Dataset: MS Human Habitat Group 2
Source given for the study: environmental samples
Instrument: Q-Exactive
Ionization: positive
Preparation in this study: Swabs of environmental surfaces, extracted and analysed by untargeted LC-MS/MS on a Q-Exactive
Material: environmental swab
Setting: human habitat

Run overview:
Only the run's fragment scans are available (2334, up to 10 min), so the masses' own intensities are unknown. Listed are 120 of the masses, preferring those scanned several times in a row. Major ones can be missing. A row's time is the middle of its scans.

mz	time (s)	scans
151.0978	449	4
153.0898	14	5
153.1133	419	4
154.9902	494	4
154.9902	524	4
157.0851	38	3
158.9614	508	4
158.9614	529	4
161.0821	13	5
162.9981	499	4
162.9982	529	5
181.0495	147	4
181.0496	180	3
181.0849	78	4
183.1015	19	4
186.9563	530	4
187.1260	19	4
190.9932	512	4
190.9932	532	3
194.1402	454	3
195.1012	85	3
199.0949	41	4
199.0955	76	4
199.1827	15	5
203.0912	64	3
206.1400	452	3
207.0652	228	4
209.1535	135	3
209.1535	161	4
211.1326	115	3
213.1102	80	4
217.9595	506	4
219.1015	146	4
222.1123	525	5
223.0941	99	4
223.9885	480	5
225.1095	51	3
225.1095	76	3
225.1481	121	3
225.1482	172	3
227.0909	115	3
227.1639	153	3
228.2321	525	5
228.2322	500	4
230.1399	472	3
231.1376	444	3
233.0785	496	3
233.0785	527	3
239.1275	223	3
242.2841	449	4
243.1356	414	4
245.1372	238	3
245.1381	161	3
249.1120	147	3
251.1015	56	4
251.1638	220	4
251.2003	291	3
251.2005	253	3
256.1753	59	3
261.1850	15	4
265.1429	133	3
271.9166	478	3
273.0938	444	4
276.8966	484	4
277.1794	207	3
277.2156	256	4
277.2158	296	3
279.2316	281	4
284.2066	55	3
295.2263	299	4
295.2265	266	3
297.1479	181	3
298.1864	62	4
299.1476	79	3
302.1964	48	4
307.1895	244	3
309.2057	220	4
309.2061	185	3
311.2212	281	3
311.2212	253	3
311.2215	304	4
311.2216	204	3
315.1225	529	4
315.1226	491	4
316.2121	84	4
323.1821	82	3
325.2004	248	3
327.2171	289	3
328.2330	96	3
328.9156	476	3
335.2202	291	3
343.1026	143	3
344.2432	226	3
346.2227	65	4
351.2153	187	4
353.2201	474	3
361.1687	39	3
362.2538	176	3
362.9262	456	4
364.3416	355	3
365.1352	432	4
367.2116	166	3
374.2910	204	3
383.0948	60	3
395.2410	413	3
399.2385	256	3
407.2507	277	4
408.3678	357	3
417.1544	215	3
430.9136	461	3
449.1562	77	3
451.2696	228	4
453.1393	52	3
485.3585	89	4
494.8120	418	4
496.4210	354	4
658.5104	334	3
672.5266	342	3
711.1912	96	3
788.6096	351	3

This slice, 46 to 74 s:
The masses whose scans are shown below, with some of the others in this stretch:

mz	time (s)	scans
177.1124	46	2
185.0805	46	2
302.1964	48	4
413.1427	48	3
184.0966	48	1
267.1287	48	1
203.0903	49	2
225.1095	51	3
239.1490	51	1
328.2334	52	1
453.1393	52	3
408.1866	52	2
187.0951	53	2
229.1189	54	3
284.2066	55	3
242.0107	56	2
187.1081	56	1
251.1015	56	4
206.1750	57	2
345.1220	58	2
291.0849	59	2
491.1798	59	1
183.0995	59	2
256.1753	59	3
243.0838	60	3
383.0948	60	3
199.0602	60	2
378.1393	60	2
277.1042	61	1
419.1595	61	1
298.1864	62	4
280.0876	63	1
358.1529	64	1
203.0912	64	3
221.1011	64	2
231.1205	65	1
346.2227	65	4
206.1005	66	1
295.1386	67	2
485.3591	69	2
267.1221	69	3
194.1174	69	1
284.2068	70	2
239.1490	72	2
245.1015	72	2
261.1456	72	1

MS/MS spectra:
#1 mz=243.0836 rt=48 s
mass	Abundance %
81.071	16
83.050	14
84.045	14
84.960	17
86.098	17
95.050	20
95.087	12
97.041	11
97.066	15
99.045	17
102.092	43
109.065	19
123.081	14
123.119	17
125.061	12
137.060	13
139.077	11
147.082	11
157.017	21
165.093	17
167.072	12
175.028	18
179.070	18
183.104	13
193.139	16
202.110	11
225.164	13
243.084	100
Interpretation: Fragments with one fitting formula: 99.045 C5H7O2+, 83.050 C5H7O+.

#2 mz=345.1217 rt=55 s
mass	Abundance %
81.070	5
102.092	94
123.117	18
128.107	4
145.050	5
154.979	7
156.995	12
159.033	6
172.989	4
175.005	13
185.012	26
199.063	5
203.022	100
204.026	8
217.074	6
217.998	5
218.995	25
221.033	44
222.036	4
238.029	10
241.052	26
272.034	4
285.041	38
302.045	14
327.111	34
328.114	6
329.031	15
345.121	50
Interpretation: Precursor loses H2O to 327.111. Fragments with one fitting formula: 123.117 C9H15+, 102.092 C5H12NO+, 81.070 C6H9+.

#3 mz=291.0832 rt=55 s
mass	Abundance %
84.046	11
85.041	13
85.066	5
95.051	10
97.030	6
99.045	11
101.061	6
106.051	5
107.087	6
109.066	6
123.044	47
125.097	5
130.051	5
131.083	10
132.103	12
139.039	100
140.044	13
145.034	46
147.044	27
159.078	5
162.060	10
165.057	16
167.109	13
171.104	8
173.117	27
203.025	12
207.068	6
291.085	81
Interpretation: Fragments with one fitting formula: 130.051 C5H8NO3+, 123.044 C7H7O2+.

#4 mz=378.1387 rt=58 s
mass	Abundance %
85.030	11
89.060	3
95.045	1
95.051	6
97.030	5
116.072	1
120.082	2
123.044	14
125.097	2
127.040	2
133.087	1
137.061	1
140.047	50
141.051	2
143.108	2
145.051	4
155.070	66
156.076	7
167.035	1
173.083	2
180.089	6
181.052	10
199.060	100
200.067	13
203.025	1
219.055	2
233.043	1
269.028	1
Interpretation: Glucosyringic acid, COc1cc(C(=O)O)cc(OC)c1OC1OC(CO)C(O)C(O)C1O or a close isomer (C15H20O10, [M+NH4]+). Confidence 0.94. Likely class: Tannins.
Ranked candidates for C15H20O10 [M+NH4]+: Glucosyringic acid, COc1cc(C(=O)O)cc(OC)c1OC1OC(CO)C(O)C(O)C1O: 40%; Benzoic acid + 1O, 2MeO, O-Hex, COc1cc(C(=O)OC2OC(CO)C(O)C(O)C2O)cc(OC)c1O: 12%; other: 48%

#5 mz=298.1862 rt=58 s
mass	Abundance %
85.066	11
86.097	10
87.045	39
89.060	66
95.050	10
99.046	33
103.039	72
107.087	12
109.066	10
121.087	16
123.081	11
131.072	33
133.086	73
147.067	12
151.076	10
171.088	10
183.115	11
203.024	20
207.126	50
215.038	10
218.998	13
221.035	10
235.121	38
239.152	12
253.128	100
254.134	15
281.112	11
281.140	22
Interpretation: Precursor loses C2H7N to 253.128. Fragment formulas: 253.128 C10H21O7+, 133.086 C6H13O3+, 103.039 C4H7O3+, 95.050 C6H7O+, 89.060 C4H9O2+, 85.066 C5H9O+. Ion formula probably C12H28NO7+. Confidence 0.59.

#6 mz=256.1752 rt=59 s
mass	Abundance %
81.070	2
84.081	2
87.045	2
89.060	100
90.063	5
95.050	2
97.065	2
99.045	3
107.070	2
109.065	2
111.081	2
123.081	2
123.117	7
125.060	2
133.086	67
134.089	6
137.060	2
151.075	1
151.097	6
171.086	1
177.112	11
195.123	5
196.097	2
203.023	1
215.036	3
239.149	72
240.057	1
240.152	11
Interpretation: Precursor loses NH3 to 239.149. Peaks explained: 239.149 C10H23O6+, 177.112 C8H17O4+, 133.086 C6H13O3+, 89.060 C4H9O2+. Likely pentaethylene glycol, OCCOCCOCCOCCOCCO (C10H22O6, [M+NH4]+). Confidence 0.89. Likely class: Organooxygen compounds.
Ranked candidates for C10H22O6 [M+NH4]+: pentaethylene glycol, OCCOCCOCCOCCOCCO: 89%; other: 11%

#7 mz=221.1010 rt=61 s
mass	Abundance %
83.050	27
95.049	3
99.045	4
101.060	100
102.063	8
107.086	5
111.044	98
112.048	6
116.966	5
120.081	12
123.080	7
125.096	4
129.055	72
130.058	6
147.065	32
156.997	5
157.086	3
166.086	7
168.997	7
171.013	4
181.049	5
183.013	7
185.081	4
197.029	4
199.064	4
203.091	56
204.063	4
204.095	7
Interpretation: Precursor loses H2O to 203.091. Ranked ion formulas (unconfirmed): C9H17O6+, score 0.86. If right, neutral C9H16O6, [M+H]+. Assuming C9H17O6+: assigned ions: 111.044 C6H7O2+, 101.060 C5H9O2+. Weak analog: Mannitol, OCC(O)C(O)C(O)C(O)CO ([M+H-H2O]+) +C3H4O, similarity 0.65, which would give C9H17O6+.

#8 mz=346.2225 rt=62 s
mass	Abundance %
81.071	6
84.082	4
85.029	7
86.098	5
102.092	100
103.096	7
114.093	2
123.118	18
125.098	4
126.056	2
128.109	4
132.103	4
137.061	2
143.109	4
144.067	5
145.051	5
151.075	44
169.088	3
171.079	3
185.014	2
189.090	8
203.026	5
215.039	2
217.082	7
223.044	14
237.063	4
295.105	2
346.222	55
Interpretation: C17H32NO6+; most likely C17H31NO6 as [M+H]+. No structure assigned. A better scan would help confirm this. Confidence 0.91.
Ranked candidates for C17H31NO6 [M+H]+: CC1(C)CC(OC(=O)CCC(=O)OCCO)CC(C)(C)N1CCO (in silico): 14%; CC1(C)CC(OCCOC(=O)CCC(=O)O)CC(C)(C)N1CCO (in silico): 5%; other: 81%

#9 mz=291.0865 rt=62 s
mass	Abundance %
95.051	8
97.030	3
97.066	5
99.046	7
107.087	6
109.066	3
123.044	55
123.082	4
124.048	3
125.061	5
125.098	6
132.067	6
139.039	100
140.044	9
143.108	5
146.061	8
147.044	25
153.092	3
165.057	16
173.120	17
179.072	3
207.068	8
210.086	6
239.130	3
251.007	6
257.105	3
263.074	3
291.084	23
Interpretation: [M+H]+ of C15H14O6; a weak lead is epicatechin, Oc1cc(O)c2c(c1)OC(c1ccc(O)c(O)c1)C(O)C2 or something close to it. A better scan would help confirm this. Confidence 0.50.
Ranked candidates for C15H14O6 [M+H]+: epicatechin, Oc1cc(O)c2c(c1)OC(c1ccc(O)c(O)c1)C(O)C2: 31%; 3`,4,4`,5,7-Pentahydroxyflavan, Oc1cc(O)c2c(c1)OC(c1ccc(O)c(O)c1)CC2O: 5%; other: 64%

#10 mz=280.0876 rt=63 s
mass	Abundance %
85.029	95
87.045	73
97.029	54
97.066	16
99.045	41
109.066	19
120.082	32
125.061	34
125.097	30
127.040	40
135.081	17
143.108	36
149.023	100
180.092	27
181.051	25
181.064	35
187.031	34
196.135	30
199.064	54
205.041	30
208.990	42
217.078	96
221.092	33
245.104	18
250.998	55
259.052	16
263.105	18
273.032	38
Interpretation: No annotation.

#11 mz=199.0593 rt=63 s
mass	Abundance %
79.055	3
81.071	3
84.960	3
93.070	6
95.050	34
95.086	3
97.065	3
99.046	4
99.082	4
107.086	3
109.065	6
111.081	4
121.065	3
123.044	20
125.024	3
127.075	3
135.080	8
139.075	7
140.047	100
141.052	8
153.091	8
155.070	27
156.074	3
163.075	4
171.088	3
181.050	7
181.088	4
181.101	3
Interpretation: Formula C9H10O5, ion [M+H]+. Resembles Syringic acid (COc1cc(C(=O)O)cc(OC)c1O) but not peak for peak; possibly an isomer.

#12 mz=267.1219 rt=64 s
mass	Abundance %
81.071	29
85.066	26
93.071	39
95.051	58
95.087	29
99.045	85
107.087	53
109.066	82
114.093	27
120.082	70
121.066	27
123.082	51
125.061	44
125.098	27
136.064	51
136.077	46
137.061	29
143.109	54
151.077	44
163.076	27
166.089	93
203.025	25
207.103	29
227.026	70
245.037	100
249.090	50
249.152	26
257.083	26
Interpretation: Fragments with one fitting formula: 136.077 C8H10NO+, 125.061 C7H9O2+. Commonly read as 136.077 (tyrosine immonium), though other structures fit.

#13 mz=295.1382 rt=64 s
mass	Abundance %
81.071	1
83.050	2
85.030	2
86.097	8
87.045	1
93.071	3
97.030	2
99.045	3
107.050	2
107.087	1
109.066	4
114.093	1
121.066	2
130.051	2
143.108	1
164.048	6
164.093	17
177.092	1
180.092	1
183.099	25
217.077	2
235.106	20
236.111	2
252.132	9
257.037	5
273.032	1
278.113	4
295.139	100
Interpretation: Precursor loses NH3 to 278.113. Fragments with one fitting formula: 164.093 C7H10N5+, 130.051 C5H8NO3+, 86.097 C5H12N+. Commonly read as 86.097 (leucine or isoleucine immonium), though other structures fit.

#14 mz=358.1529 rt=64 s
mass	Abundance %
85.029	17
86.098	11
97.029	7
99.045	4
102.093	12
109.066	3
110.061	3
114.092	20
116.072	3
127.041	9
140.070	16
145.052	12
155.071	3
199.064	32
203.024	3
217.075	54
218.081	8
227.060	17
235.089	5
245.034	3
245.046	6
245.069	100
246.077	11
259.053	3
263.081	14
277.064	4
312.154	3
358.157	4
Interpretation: Fragments with one fitting formula: 114.092 C6H12NO+, 85.029 C4H5O2+.

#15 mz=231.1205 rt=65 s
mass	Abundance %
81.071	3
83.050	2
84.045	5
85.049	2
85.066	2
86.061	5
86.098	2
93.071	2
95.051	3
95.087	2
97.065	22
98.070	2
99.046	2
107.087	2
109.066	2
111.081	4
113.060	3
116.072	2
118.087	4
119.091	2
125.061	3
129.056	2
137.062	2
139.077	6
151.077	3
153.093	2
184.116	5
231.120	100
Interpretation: Ion formula probably C9H20NaO5+. Another ion of the same compound would help confirm this.

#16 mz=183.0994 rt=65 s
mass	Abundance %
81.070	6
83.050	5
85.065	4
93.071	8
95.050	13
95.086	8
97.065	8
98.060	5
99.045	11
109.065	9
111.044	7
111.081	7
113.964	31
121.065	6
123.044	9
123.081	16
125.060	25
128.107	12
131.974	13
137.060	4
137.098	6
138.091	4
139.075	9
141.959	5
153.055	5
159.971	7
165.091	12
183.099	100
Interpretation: Fragments with one fitting formula: 125.060 C7H9O2+, 123.044 C7H7O2+, 111.081 C7H11O+, 111.044 C6H7O2+, 109.065 C7H9O+.

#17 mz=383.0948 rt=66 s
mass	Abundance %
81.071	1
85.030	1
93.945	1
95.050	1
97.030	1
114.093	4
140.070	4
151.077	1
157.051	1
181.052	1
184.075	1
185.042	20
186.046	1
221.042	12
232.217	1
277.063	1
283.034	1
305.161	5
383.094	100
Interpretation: Elutes with scan 4, and together they fit one molecule, C15H20O10, as [M+NH4]+ there and [M+Na]+ here. That would make the ion C15H20NaO10+.

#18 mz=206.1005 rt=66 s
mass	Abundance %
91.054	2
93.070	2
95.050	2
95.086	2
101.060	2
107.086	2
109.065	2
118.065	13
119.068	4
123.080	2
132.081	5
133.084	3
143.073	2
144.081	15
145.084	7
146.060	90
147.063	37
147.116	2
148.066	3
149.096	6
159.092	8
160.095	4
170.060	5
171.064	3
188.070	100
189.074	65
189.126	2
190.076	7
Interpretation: Precursor loses NH3 to 189.074. Likely Tryptophan, NC(Cc1c[nH]c2ccccc12)C(=O)O (C11H12N2O2, [M+H]+). The selected precursor is its M+1 isotope peak. Confidence 0.79.

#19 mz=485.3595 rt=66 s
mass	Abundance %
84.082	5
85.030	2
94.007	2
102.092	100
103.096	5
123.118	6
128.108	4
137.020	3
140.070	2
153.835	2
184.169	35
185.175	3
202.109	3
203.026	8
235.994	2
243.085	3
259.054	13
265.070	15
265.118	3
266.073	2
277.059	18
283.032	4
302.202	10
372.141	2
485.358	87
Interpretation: Peaks explained: 184.169 C11H22NO+, 123.118 C9H15+, 102.092 C5H12NO+. [M+H]+ of C26H48N2O6; best candidate, uncertain: CC1(C)CC(OC(=O)CCC(=O)OC2CC(C)(C)N(CCO)C(C)(C)C2)CC(C)(C)N1CCO. Confidence 0.69.
Ranked candidates for C26H48N2O6 [M+H]+: CC1(C)CC(OC(=O)CCC(=O)OC2CC(C)(C)N(CCO)C(C)(C)C2)CC(C)(C)N1CCO: 69%; CCON1C(C)(C)CC(OC(=O)CCC(=O)OC2CC(C)(C)N(OCC)C(C)(C)C2)CC1(C)C: 4%; other: 27%

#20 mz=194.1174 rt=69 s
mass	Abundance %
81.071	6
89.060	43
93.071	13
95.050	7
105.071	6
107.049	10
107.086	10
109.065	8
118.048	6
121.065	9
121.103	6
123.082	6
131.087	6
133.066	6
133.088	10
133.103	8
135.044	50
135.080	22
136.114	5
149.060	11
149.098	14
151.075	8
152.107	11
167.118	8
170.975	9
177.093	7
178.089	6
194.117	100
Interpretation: Fragments: 152.107 C9H14NO+, 149.060 C9H9O2+, 135.044 C8H7O2+. Composition C11H16NO2+; not identified further. Confidence 0.99.

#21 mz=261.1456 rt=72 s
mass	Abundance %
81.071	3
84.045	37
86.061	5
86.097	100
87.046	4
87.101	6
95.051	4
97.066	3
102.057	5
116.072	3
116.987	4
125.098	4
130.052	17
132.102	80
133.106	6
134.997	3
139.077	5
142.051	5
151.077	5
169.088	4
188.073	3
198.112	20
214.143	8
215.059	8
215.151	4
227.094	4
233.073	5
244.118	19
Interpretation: Assigned product ions: 132.102 C6H14NO2+, 86.097 C5H12N+, 84.045 C4H6NO+. [M+H]+ of C11H20N2O5. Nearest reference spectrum gamma-Glutamylleucine, CC(C)CC(NC(=O)CCC(N)C(=O)O)C(=O)O; the fit is partial, so an isomer is as likely.

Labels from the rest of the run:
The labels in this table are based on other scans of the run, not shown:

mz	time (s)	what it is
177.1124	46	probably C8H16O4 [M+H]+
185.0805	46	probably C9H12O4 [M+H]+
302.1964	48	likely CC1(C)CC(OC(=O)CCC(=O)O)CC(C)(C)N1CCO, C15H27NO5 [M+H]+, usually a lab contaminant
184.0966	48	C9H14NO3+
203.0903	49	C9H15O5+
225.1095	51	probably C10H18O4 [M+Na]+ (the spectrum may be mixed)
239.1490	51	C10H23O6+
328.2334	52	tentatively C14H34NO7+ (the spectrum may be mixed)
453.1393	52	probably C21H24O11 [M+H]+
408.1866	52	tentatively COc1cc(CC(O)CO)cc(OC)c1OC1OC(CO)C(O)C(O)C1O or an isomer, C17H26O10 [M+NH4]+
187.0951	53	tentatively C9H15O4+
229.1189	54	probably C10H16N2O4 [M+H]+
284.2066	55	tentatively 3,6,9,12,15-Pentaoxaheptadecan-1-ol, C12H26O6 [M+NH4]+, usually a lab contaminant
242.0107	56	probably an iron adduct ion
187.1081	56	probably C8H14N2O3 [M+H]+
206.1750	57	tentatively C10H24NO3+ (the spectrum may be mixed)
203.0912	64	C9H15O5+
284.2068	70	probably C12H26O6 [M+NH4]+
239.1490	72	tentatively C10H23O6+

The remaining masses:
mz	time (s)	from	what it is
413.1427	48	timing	probably [M+Na]+ of the molecule that gives 408.1866 (tentatively COc1cc(CC(O)CO)cc(OC)c1OC1OC(CO)C(O)C(O)C1O or an isomer)
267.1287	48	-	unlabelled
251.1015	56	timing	probably [M+Na]+ of the molecule that gives 229.1189 (C10H16N2O4)
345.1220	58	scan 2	unlabelled
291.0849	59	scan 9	tentatively epicatechin or an isomer, C15H14O6 [M+H]+
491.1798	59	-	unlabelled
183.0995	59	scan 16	unlabelled
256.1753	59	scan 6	likely pentaethylene glycol, C10H22O6 [M+NH4]+, usually a lab contaminant
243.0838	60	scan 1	unlabelled
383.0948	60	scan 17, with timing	probably [M+Na]+ of the molecule that gives 378.1393 (Glucosyringic acid or an isomer)
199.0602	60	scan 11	tentatively Syringic acid or an isomer, C9H10O5 [M+H]+
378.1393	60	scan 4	Glucosyringic acid or an isomer, C15H20O10 [M+NH4]+
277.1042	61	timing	probably [M+K]+ of the molecule that gives 256.1753 (likely pentaethylene glycol), usually a lab contaminant
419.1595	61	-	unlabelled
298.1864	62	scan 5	tentatively C12H28NO7+
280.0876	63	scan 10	unlabelled
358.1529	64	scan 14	unlabelled
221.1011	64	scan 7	unlabelled
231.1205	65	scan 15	tentatively C9H20NaO5+
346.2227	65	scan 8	probably C17H31NO6 [M+H]+
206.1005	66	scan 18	perhaps an isotope peak of C11H13N2O2+
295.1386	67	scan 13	unlabelled
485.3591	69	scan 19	tentatively CC1(C)CC(OC(=O)CCC(=O)OC2CC(C)(C)N(CCO)C(C)(C)C2)CC(C)(C)N1CCO, C26H48N2O6 [M+H]+, usually a lab contaminant
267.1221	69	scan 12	unlabelled
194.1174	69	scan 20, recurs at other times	C11H16NO2+ (perhaps background, or a peak's tail)
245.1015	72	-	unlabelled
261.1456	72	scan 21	tentatively gamma-Glutamylleucine or an isomer, C11H20N2O5 [M+H]+

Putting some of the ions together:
- At 52 s, 2 masses probably come from one molecule, tentatively COc1cc(CC(O)CO)cc(OC)c1OC1OC(CO)C(O)C(O)C1O or an isomer (C17H26O10): 408.1866 [M+NH4]+ and 413.1427 [M+Na]+.
- At 54 s, 2 masses probably come from one molecule, C10H16N2O4: 229.1189 [M+H]+ and 251.1015 [M+Na]+.
- At 59 s, 2 masses probably come from one molecule, likely pentaethylene glycol (C10H22O6), usually a lab contaminant: 256.1753 [M+NH4]+ and 277.1042 [M+K]+.
- At 60 s, 2 masses probably come from one molecule, Glucosyringic acid or an isomer (C15H20O10): 378.1393 [M+NH4]+ and 383.0948 [M+Na]+.